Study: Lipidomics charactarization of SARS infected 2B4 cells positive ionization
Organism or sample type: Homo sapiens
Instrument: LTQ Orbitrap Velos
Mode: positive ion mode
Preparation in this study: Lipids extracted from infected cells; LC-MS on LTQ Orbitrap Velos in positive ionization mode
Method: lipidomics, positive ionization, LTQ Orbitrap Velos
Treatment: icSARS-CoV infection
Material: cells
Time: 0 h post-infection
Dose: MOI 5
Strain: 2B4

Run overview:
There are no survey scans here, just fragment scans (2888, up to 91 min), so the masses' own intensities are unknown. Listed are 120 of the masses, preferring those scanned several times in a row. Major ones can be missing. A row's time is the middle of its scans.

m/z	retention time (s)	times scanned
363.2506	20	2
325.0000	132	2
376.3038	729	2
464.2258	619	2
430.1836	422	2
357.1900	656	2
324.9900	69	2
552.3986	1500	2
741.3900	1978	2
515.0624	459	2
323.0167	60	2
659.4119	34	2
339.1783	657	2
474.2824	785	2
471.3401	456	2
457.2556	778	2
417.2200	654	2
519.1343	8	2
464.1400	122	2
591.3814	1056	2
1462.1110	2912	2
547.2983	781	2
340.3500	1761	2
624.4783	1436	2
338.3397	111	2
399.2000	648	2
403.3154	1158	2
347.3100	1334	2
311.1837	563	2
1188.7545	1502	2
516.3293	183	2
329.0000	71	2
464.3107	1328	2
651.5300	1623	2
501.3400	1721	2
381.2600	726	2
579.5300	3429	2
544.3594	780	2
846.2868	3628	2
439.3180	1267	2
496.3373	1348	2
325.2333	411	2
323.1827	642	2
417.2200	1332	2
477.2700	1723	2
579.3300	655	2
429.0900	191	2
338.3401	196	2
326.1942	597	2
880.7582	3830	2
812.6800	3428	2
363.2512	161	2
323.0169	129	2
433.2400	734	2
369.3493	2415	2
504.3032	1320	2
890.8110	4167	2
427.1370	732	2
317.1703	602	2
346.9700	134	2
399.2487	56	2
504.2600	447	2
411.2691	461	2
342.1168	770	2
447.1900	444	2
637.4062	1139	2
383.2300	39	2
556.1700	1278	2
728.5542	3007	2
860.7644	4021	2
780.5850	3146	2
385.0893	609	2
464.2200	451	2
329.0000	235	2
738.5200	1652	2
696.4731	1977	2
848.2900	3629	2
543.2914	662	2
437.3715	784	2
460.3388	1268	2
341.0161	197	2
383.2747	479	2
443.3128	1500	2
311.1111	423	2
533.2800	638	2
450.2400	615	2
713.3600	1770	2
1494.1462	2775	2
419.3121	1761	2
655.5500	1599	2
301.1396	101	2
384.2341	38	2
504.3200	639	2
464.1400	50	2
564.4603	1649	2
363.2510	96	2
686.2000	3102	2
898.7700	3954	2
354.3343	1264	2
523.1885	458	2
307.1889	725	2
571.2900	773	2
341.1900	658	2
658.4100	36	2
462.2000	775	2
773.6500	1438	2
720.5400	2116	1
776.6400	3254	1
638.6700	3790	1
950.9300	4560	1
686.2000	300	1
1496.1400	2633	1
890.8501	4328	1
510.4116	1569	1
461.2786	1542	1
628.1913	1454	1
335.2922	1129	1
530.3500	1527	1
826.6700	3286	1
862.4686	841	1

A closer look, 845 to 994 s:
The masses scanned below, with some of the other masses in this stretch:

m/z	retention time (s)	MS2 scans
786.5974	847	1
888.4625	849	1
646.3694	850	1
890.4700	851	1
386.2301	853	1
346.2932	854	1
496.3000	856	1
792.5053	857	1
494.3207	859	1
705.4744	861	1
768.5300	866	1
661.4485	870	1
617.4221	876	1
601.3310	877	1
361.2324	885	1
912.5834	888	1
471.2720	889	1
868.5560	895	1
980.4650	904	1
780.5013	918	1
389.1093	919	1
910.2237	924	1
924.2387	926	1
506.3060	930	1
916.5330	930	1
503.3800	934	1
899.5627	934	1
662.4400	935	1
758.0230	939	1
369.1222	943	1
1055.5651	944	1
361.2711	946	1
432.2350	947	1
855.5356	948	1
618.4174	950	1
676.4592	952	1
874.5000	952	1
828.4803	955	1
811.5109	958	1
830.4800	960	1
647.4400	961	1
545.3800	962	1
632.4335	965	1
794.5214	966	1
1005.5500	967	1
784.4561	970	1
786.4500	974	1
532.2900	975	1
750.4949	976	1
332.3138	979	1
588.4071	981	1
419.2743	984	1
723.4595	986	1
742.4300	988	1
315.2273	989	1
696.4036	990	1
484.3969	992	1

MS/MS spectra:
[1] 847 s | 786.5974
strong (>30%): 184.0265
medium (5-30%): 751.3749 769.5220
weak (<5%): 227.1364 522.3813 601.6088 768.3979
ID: Best ion formula, uncertain: C44H85NO8P+. A better scan would help confirm this. Confidence 0.68.
Peak assignments: 184.0265: C8H9O3P+•

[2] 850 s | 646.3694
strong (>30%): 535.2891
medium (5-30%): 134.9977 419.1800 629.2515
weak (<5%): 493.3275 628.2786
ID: Ion formula C39H52NO7+; adduct and structure open. A better scan would help confirm this. Confidence 0.93.
Peak assignments: 535.2891: C32H41NO6+• | 493.3275: C32H45O4+

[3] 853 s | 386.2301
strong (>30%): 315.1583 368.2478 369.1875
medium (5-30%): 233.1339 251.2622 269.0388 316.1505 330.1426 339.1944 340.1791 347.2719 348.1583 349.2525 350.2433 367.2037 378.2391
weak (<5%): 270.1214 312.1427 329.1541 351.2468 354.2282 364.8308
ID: Best ion formula, uncertain: C23H32NO4+. A better scan would help confirm this. Some main peaks are unassigned, so the spectrum may be mixed.

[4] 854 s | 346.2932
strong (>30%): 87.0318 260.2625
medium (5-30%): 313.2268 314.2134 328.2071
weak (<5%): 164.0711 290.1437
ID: Best ion formula, uncertain: C19H40NO4+. A better scan would help confirm this. Confidence 0.69.

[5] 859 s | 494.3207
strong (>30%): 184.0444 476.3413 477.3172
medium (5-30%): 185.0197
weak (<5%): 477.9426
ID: Best ion formula, uncertain: C24H49NO7P+.

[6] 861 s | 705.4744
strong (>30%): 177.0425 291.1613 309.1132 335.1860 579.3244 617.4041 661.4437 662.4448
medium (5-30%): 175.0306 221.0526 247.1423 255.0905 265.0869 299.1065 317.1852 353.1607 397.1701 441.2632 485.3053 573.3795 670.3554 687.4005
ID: Best ion formula, uncertain: C37H69O12+. A better scan would help confirm this.

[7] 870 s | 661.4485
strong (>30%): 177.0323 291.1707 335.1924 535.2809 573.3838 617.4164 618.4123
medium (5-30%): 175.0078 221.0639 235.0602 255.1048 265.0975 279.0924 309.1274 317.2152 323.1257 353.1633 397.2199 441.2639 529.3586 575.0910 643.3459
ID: Best ion formula, uncertain: C35H65O11+. A better scan would help confirm this. Some main peaks are unassigned, so the spectrum may be mixed.

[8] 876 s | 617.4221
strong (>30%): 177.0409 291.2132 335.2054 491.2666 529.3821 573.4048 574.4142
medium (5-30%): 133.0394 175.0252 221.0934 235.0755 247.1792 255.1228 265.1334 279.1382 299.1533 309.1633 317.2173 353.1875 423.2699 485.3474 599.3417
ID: Ion formula C33H61O10+; adduct and structure open. A better scan would help confirm this.

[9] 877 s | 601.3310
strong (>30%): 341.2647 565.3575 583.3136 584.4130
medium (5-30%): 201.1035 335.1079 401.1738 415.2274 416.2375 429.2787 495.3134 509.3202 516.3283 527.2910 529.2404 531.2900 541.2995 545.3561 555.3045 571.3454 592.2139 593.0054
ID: Ion formula C27H54O12P+; adduct and structure open. A better scan would help confirm this. Some main peaks are unassigned, so the spectrum may be mixed.

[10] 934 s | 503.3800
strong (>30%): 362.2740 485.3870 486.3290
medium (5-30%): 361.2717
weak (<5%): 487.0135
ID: Best ion formula, uncertain: C30H51N2O4+. A better scan would help confirm this. Some main peaks are unassigned, so the spectrum may be mixed.

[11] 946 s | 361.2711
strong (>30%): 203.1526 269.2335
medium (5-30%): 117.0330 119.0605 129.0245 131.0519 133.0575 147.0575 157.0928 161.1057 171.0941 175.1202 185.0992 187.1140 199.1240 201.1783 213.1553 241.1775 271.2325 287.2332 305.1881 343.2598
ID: Best ion formula, uncertain: C23H37O3+. Some main peaks are unassigned, so the spectrum may be mixed.

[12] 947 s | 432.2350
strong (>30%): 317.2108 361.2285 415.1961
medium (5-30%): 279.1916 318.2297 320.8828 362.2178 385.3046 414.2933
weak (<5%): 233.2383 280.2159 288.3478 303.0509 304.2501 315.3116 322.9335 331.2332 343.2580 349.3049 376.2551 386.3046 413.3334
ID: Best ion formula, uncertain: C24H34NO6+. A better scan would help confirm this.

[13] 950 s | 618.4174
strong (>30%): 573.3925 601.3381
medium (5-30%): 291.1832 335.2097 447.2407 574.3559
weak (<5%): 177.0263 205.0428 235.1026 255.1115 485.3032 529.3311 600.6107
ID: Best ion formula, uncertain: C32H60NO10+. A better scan would help confirm this.

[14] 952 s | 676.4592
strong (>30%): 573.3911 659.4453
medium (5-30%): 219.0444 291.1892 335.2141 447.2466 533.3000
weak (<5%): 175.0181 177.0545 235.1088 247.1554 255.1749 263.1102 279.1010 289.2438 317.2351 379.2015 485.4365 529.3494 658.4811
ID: Ion formula C35H66NO11+; adduct and structure open. A better scan would help confirm this.

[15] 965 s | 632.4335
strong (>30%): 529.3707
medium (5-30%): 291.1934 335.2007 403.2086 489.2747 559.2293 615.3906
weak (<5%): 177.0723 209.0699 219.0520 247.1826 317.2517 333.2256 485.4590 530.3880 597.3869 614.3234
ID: Likely formula C33H58O10 ([M+NH4]+, ion C33H62NO10+). A better scan would help confirm this. Confidence 0.80.
Peak assignments: 529.3707: C29H53O8+ | 291.1934: C18H27O3+
Chance of each structure for C33H58O10 [M+NH4]+: CCCCCCCCCc1ccc(OCCOCCOCCOCCOCCOCCOCCOCCC(=O)OC)cc1: 0.34 | CCCCCCCCCc1ccc(OCCOCCOCCOCCOCCOCCOCCOCCOCC=O)cc1: 0.05 | CCCCCCCCCc1ccc(OCCOCCOCCOCCOCCOCCOCCOCCOC(C)=O)cc1: 0.03 | other: 0.58

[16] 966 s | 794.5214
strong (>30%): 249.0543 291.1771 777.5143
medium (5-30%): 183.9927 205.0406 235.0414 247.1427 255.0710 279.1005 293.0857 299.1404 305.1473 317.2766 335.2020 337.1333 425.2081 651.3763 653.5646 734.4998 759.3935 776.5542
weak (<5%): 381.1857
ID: Ion formula C40H76NO14+; adduct and structure open. A better scan would help confirm this.

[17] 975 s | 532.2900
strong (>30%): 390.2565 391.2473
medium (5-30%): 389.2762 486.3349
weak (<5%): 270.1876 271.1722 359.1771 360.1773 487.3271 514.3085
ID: Formula candidates: C26H46NO8S+, score 0.21. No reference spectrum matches.

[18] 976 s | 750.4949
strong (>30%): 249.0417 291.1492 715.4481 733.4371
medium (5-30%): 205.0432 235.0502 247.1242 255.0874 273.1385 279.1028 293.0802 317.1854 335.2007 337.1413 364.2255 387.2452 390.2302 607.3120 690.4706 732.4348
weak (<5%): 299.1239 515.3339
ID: Ion formula C38H72NO13+; adduct and structure open. A better scan would help confirm this.

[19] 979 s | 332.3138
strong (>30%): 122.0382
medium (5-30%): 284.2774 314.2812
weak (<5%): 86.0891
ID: Best ion formula, uncertain: C19H42NO3+. A better scan would help confirm this. Some main peaks are unassigned, so the spectrum may be mixed.

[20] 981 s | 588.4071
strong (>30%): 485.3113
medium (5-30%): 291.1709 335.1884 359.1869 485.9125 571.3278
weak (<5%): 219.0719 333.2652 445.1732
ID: Best ion formula, uncertain: C31H58NO9+. A better scan would help confirm this.

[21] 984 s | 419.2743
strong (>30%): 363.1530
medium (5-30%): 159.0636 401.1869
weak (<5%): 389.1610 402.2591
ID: Ion formula C23H40NaO5+; adduct and structure open. This ion alone may not settle the call. Some main peaks are unassigned, so the spectrum may be mixed.

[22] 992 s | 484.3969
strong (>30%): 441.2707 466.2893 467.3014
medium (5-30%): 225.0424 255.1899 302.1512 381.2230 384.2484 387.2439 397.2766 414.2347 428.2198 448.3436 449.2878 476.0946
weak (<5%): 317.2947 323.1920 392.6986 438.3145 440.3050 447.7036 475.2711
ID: Best ion formula, uncertain: C28H54NO5+. A better scan would help confirm this. Some main peaks are unassigned, so the spectrum may be mixed.

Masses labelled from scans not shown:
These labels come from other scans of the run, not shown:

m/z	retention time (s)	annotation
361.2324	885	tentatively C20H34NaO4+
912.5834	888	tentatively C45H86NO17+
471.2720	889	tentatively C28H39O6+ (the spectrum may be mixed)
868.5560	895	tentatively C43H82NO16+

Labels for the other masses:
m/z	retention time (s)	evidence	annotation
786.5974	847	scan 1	tentatively C44H85NO8P+
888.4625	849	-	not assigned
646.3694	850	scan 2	probably C39H52NO7+
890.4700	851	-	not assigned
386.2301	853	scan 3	tentatively C23H32NO4+ (the spectrum may be mixed)
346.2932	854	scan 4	tentatively C19H40NO4+
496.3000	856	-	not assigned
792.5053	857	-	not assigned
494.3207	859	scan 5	tentatively C24H49NO7P+
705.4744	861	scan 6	tentatively C37H69O12+
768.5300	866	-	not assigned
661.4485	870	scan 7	tentatively C35H65O11+ (the spectrum may be mixed)
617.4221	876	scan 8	probably C33H61O10+
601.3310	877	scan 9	probably C27H54O12P+ (the spectrum may be mixed)
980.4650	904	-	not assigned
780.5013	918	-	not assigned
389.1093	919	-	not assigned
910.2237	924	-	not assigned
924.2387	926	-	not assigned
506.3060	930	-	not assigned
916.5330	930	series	likely a PEG-type polymer or detergent, one of a series with steps of C2H4O
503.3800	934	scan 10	tentatively C30H51N2O4+ (the spectrum may be mixed)
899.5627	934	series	likely a PEG-type polymer or detergent, one of a series with steps of C2H4O
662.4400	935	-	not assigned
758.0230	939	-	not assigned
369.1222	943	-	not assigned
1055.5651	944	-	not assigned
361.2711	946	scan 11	tentatively C23H37O3+ (the spectrum may be mixed)
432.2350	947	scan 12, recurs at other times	tentatively C24H34NO6+ (perhaps background, or a peak's tail)
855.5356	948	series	likely a PEG-type polymer or detergent, one of a series with steps of C2H4O
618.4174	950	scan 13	tentatively C32H60NO10+
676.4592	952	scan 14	probably C35H66NO11+
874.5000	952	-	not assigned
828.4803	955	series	likely a PEG-type polymer or detergent, one of a series with steps of C2H4O
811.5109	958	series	likely a PEG-type polymer or detergent, one of a series with steps of C2H4O
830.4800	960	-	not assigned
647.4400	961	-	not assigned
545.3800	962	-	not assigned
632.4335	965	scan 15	probably C33H58O10 [M+NH4]+
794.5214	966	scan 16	probably C40H76NO14+
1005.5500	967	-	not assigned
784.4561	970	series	likely a PEG-type polymer or detergent, one of a series with steps of C2H4O
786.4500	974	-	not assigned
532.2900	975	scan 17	not assigned
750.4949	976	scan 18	probably C38H72NO13+
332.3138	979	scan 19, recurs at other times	tentatively C19H42NO3+ (the spectrum may be mixed) (perhaps background, or a peak's tail)
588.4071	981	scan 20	tentatively C31H58NO9+
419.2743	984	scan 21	probably C23H40NaO5+ (the spectrum may be mixed)
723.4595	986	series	likely a PEG-type polymer or detergent, one of a series with steps of C2H4O
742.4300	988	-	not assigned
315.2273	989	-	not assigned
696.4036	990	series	likely a PEG-type polymer or detergent, one of a series with steps of C2H4O
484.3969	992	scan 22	tentatively C28H54NO5+ (the spectrum may be mixed)